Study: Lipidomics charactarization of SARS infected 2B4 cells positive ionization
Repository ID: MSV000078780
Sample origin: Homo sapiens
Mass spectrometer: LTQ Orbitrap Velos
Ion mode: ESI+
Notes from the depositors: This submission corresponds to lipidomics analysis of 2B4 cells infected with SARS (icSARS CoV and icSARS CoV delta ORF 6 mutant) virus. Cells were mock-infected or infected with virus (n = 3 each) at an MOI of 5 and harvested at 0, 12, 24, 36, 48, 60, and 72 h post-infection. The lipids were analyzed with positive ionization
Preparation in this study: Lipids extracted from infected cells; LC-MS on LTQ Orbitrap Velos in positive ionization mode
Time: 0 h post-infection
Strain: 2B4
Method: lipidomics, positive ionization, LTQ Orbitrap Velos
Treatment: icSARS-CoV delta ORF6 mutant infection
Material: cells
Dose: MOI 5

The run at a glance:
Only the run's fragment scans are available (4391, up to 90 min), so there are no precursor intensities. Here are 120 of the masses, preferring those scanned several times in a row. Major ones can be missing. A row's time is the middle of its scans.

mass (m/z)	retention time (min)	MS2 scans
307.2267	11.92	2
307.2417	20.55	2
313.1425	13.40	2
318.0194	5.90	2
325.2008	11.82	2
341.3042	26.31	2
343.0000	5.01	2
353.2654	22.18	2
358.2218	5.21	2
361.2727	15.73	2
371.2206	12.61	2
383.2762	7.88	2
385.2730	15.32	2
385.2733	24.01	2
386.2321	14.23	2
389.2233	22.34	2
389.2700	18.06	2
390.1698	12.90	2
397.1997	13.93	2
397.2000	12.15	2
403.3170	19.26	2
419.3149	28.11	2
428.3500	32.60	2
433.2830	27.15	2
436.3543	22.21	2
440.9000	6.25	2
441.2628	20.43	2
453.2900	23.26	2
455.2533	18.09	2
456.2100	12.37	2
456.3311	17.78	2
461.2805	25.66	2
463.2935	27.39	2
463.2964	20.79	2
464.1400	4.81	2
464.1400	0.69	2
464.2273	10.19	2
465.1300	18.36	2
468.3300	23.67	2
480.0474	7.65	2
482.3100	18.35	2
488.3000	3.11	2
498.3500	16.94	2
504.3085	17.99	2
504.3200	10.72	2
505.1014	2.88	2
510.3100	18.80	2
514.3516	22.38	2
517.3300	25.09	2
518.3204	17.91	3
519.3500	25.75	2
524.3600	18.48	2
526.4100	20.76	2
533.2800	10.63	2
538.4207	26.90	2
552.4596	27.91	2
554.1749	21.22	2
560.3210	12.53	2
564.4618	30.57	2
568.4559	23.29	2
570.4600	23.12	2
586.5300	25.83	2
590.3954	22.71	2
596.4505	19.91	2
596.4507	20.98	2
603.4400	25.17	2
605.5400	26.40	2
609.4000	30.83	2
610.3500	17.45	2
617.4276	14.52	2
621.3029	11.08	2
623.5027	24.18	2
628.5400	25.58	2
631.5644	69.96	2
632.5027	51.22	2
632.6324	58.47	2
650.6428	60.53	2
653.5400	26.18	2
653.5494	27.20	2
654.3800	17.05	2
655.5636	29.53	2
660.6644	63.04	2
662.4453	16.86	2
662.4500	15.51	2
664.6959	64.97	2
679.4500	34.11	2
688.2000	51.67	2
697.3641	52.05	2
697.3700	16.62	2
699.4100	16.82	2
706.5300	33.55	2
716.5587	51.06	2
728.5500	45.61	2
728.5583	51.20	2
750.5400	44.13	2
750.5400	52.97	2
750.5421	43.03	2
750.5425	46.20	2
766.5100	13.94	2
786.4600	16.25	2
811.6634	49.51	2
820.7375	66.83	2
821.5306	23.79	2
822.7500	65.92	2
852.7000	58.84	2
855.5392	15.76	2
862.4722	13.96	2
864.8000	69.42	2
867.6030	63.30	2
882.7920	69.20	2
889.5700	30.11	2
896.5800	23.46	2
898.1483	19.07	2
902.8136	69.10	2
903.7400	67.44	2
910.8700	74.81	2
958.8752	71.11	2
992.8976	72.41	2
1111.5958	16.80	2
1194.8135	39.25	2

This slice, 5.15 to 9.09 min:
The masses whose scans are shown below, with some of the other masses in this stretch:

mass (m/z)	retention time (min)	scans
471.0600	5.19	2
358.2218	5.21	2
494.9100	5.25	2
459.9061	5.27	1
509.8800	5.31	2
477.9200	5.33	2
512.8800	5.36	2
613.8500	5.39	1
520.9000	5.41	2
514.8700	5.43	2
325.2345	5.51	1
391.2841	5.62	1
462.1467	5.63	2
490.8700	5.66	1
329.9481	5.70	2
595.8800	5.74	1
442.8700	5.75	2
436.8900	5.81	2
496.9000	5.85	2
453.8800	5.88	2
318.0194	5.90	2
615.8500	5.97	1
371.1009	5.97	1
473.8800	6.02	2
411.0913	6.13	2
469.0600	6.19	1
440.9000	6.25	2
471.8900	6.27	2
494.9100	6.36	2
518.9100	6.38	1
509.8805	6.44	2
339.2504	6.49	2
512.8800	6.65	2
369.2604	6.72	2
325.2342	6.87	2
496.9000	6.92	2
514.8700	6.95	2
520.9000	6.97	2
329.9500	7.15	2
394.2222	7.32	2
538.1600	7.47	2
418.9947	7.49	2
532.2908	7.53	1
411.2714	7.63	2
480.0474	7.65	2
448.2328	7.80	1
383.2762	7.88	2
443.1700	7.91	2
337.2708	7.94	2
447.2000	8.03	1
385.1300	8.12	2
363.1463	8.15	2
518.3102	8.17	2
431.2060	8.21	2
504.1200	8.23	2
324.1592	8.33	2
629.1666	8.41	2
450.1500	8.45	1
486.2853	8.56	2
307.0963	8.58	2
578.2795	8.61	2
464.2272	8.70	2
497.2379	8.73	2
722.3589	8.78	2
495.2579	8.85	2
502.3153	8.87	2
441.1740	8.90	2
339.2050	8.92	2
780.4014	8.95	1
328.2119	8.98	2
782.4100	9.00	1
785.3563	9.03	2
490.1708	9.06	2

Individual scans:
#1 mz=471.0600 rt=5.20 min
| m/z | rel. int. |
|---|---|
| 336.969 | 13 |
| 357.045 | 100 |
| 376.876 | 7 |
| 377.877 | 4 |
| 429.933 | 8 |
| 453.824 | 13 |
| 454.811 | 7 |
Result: Formula candidates: C20H15N4O8S+, score 0.09.

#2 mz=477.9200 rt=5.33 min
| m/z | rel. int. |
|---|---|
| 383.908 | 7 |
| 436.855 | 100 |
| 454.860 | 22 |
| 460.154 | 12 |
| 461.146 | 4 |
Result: Likely inorganic or metal-containing ion. A better scan would help confirm this.

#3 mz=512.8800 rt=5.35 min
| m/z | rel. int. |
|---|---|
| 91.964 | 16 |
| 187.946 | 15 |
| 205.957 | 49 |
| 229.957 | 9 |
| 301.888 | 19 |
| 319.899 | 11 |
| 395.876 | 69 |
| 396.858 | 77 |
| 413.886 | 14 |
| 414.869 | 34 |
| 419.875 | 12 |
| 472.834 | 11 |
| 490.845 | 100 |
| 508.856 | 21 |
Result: Likely inorganic or metal-containing ion.

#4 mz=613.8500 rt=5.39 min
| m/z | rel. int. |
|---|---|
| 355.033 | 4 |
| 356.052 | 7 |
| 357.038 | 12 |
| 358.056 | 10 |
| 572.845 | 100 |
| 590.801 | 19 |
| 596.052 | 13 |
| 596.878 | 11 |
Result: Likely inorganic or metal-containing ion. A better scan would help confirm this.

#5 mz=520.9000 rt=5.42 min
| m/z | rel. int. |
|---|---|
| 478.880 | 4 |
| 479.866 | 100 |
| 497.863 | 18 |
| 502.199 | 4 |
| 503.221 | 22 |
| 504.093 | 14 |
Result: Likely inorganic or metal-containing ion. A better scan would help confirm this.

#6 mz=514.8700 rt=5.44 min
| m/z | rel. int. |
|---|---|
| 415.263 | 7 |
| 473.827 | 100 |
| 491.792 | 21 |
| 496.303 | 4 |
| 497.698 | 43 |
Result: Likely inorganic or metal-containing ion.

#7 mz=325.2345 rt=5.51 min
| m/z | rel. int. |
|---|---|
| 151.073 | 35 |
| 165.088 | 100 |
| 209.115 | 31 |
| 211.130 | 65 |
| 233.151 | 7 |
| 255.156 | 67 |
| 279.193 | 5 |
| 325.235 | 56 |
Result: Formula candidates: C17H34NaO4+, score 0.19.

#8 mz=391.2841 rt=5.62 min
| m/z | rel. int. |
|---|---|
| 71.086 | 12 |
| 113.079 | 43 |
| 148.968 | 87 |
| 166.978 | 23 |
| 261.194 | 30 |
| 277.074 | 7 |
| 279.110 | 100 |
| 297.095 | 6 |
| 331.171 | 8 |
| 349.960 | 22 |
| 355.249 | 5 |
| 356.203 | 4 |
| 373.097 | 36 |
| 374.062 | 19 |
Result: Ion formula probably C24H39O4+. A better scan would help confirm this. Much of the strong signal is not assigned to this ion.

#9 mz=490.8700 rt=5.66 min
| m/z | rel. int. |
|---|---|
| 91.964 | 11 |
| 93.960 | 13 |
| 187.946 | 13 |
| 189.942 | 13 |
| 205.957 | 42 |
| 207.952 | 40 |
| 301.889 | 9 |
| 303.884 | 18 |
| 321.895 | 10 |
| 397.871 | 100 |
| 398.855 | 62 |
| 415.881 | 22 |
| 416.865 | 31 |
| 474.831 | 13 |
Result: Likely inorganic or metal-containing ion.

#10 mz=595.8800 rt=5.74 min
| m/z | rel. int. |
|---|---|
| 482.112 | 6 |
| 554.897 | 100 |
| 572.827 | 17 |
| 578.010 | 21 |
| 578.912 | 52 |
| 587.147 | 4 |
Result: Likely inorganic or metal-containing ion. A better scan would help confirm this.

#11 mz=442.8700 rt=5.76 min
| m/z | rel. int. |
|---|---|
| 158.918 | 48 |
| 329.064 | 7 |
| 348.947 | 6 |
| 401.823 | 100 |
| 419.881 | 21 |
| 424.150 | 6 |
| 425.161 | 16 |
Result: Likely inorganic or metal-containing ion. A better scan would help confirm this.

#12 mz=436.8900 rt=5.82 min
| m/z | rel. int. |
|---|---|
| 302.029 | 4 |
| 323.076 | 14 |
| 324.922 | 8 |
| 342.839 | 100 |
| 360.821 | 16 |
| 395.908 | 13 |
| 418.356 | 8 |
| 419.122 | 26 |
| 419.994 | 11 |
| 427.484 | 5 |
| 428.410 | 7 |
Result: Likely inorganic or metal-containing ion. A better scan would help confirm this.

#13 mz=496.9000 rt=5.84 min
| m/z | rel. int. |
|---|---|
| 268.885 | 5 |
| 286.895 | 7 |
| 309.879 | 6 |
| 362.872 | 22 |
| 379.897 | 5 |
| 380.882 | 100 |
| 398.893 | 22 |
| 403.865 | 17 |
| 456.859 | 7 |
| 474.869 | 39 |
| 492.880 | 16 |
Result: Likely inorganic or metal-containing ion.

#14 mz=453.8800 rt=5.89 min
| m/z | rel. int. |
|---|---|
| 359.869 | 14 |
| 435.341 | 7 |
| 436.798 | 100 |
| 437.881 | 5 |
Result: Likely inorganic or metal-containing ion. A better scan would help confirm this.

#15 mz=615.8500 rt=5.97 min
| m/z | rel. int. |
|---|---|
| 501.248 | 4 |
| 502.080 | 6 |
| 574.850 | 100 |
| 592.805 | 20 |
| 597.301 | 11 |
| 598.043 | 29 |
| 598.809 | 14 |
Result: Likely inorganic or metal-containing ion. A better scan would help confirm this.

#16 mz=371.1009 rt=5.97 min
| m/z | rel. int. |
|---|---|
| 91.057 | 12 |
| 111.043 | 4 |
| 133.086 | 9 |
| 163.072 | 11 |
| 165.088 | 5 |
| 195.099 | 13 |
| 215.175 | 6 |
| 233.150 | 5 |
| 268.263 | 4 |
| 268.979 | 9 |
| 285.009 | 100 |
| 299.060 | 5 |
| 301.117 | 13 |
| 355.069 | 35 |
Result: Likely siloxane background ion. A better scan would help confirm this.

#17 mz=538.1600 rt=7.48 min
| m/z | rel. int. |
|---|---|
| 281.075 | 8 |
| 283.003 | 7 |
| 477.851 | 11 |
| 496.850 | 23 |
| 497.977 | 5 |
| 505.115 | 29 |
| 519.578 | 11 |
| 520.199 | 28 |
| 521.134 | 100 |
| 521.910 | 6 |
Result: Formula candidates: C30H24N3O7+, score 0.64. Under C30H24N3O7+: fragments: 521.134 C30H21N2O7+, 281.075 C12H13N2O6+. Losses from the precursor: NH3 to 521.134.

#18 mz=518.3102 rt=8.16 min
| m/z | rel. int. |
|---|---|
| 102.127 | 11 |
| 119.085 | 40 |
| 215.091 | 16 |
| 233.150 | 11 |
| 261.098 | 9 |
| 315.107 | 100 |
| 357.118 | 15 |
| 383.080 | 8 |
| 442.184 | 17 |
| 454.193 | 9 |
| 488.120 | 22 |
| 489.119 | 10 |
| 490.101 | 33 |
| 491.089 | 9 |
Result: Small ions: 119.085 C9H11+, 102.127 C6H16N+.

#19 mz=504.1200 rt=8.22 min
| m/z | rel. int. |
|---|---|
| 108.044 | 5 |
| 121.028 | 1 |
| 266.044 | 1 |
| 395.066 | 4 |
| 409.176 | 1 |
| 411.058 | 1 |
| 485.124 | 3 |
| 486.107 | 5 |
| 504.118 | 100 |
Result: Formula candidates: C27H23FN3O2S2+, score 0.20. Small ions: 108.044 C6H6NO+.

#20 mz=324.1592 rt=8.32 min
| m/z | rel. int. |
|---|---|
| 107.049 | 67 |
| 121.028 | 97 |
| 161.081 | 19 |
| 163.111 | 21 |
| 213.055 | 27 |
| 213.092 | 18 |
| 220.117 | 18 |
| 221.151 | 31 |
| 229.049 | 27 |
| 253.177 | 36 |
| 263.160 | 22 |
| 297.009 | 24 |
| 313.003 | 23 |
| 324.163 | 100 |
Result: Ion formula probably C20H22NO3+. A better scan would help confirm this.

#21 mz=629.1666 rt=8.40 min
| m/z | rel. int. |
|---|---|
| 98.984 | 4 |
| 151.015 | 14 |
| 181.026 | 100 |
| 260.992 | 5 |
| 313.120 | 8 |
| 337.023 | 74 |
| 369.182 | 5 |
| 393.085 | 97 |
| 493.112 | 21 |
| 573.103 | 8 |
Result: Formula candidates: C20H38O20P+, score 0.64; C25H34NaO17+, score 0.34. The first would be C20H37O20P as [M+H]+. Under C20H38O20P+: fragment formulas: 573.103 C16H30O20P+, 493.112 C19H26O13P+, 393.085 C11H21O15+, 313.120 C15H22O5P+, 181.026 C5H10O5P+, 151.015 C4H8O4P+, 98.984 H4O4P+.

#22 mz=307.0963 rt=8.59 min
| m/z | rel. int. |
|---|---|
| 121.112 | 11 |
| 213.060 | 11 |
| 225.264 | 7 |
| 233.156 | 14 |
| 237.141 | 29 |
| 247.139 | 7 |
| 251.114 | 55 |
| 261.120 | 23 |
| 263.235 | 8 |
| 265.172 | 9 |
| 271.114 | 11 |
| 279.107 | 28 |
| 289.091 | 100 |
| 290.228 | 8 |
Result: The ion is C19H15O4+. A better scan would help confirm this. Much of the strong signal is not assigned to this ion.

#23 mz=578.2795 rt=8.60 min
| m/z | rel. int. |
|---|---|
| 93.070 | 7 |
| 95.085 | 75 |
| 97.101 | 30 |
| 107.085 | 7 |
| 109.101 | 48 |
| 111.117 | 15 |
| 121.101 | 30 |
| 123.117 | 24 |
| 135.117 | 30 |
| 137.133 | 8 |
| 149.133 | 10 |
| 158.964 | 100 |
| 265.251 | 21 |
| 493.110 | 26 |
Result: Small ions: 149.133 C11H17+, 137.133 C10H17+, 135.117 C10H15+, 123.117 C9H15+, 121.101 C9H13+, 111.117 C8H15+, 109.101 C8H13+, 107.085 C8H11+, 97.101 C7H13+, 95.085 C7H11+, 93.070 C7H9+.

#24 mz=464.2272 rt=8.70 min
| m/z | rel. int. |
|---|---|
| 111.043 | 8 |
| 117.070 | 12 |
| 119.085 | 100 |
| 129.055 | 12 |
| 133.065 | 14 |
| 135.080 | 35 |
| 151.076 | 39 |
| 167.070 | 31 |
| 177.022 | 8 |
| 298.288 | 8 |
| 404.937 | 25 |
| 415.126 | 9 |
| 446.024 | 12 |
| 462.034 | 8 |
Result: Ion formula probably C24H34NO8+.
Assigned peaks: 167.070 C9H11O3+; 151.076 C9H11O2+; 135.080 C9H11O+; 133.065 C9H9O+; 129.055 C6H9O3+; 119.085 C9H11+; 117.070 C9H9+; 111.043 C6H7O2+

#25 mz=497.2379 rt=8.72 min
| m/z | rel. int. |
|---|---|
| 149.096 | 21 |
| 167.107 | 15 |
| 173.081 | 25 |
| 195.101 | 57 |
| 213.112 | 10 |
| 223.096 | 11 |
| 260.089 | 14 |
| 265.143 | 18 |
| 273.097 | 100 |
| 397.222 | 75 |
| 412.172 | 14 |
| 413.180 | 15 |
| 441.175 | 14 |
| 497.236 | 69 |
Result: Formula candidates: C25H37O10+, score 0.73. The first would be C25H36O10 as [M+H]+. Under C25H37O10+: fragments: 441.175 C21H29O10+, 413.180 C20H29O9+, 397.222 C21H33O7+, 273.097 C12H17O7+, 265.143 C15H21O4+, 223.096 C12H15O4+, 213.112 C11H17O4+, 195.101 C11H15O3+, 173.081 C8H13O4+, 167.107 C10H15O2+, 149.096 C10H13O+. Losses from the precursor: C4H8 to 441.175.

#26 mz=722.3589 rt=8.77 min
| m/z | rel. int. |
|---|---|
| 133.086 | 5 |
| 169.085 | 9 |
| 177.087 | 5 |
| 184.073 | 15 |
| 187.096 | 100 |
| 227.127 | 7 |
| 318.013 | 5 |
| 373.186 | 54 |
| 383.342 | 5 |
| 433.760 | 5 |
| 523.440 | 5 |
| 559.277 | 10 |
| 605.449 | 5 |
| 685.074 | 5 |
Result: C33H56NO16+; most likely C33H52O16 as [M+NH4]+. No structure assigned.
Assigned peaks: 373.186 C18H29O8+; 227.127 C12H19O4+; 187.096 C9H15O4+; 169.085 C9H13O3+; 133.086 C6H13O3+

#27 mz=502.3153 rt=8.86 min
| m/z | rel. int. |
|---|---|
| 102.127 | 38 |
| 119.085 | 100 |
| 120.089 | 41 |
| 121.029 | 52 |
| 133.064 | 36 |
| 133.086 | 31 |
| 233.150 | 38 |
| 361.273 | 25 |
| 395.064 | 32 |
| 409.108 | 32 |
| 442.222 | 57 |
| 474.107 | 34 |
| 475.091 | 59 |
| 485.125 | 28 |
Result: Small ions: 133.086 C6H13O3+, 119.085 C9H11+, 102.127 C6H16N+. Often a marker: 133.086 (polyethylene glycol unit); isomers are possible.

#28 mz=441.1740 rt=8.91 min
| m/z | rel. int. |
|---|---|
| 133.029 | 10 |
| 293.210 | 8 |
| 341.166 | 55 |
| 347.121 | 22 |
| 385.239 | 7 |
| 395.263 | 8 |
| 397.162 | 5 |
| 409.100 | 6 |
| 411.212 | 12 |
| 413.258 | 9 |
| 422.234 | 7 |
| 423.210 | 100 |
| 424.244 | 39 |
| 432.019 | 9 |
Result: Ion formula probably C21H29O10+. A better scan would help confirm this. Much of the strong signal is not assigned to this ion.

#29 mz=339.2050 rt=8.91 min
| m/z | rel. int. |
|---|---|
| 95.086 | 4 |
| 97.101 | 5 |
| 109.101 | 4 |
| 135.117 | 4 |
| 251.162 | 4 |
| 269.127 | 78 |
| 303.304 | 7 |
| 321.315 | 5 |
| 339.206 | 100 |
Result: Ion formula probably C21H27N2O2+.
Assigned peaks: 339.206 C21H27N2O2+ precursor; 269.127 C16H17N2O2+ loss of C5H10; 135.117 C10H15+; 109.101 C8H13+; 97.101 C7H13+; 95.086 C7H11+

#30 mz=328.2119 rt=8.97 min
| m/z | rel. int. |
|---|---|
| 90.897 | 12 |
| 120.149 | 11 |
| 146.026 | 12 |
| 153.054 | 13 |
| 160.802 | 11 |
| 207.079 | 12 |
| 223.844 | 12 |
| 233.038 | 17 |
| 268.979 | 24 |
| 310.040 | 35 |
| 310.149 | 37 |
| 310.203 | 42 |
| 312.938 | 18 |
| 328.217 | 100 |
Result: Ion formula probably C17H30NO5+. A better scan would help confirm this.

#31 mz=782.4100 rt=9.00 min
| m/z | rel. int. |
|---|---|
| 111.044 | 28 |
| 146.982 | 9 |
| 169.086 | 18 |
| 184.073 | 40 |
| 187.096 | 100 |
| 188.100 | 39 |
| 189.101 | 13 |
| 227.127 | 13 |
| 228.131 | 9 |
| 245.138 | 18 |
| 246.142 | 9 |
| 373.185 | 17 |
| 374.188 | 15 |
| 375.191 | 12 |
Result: Small ions: 111.044 C6H7O2+.

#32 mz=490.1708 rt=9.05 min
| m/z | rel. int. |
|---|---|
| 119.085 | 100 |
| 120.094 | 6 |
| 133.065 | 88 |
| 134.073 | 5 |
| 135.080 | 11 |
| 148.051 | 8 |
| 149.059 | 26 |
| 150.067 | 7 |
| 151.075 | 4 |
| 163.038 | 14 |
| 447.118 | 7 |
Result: Formula candidates: C16H34N3O10P2+, score 0.20. Small ions: 119.085 C9H11+.

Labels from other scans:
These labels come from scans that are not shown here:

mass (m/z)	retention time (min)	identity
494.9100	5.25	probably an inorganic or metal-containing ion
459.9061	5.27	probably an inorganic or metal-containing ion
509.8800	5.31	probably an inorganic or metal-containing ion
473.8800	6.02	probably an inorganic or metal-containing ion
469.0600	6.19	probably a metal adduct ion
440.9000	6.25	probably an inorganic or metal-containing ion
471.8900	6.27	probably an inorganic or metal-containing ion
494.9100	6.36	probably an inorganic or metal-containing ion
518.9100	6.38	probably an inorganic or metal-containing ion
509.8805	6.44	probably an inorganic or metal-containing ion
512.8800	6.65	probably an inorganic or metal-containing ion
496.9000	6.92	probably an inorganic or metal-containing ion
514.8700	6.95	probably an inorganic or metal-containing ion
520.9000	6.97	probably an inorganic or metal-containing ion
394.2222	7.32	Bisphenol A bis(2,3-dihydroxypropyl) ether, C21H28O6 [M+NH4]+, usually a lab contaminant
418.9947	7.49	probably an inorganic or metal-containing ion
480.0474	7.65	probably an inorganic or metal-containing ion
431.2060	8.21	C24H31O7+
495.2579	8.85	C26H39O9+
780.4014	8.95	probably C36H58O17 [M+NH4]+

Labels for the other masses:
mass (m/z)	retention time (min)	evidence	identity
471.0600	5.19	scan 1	unassigned
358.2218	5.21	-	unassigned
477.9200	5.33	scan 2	probably an inorganic or metal-containing ion
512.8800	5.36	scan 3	probably an inorganic or metal-containing ion
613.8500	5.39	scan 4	probably an inorganic or metal-containing ion
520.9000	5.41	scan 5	probably an inorganic or metal-containing ion
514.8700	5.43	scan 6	probably an inorganic or metal-containing ion
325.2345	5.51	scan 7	unassigned
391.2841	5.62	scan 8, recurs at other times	tentatively C24H39O4+ (the spectrum may be mixed) (perhaps background, or a peak's tail)
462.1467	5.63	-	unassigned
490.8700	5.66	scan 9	probably an inorganic or metal-containing ion
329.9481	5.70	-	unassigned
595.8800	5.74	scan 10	probably an inorganic or metal-containing ion
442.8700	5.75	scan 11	probably an inorganic or metal-containing ion
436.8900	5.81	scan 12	probably an inorganic or metal-containing ion
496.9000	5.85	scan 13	probably an inorganic or metal-containing ion
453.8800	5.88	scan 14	probably an inorganic or metal-containing ion
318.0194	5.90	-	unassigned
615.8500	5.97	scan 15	probably an inorganic or metal-containing ion
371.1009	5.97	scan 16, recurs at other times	probably a siloxane background ion (perhaps background, or a peak's tail)
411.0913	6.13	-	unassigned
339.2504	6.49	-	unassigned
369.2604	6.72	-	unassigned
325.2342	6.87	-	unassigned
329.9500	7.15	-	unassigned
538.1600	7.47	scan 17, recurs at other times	unassigned (perhaps background, or a peak's tail)
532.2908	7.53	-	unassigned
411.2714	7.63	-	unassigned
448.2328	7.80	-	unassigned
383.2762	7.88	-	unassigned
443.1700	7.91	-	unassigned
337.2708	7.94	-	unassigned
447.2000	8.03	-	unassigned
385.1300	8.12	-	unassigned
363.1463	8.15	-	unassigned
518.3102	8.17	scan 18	unassigned
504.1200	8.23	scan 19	unassigned
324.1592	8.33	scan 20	tentatively C20H22NO3+
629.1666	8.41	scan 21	unassigned
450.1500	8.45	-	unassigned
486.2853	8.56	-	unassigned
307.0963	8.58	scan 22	probably C19H15O4+ (the spectrum may be mixed)
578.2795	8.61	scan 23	unassigned
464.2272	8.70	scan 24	tentatively C24H34NO8+
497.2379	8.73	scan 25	unassigned
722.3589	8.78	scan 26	probably C33H52O16 [M+NH4]+
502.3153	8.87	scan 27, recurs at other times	unassigned (perhaps background, or a peak's tail)
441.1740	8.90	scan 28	tentatively C21H29O10+ (the spectrum may be mixed)
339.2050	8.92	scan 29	tentatively C21H27N2O2+
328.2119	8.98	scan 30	tentatively C17H30NO5+
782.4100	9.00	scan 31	unassigned
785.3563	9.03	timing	probably [M+Na]+ of the molecule that gives 780.4014 (C36H58O17)
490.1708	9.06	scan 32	unassigned

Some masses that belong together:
- At 8.95 min, 2 masses probably come from one molecule, C36H58O17: 780.4014 [M+NH4]+ and 785.3563 [M+Na]+.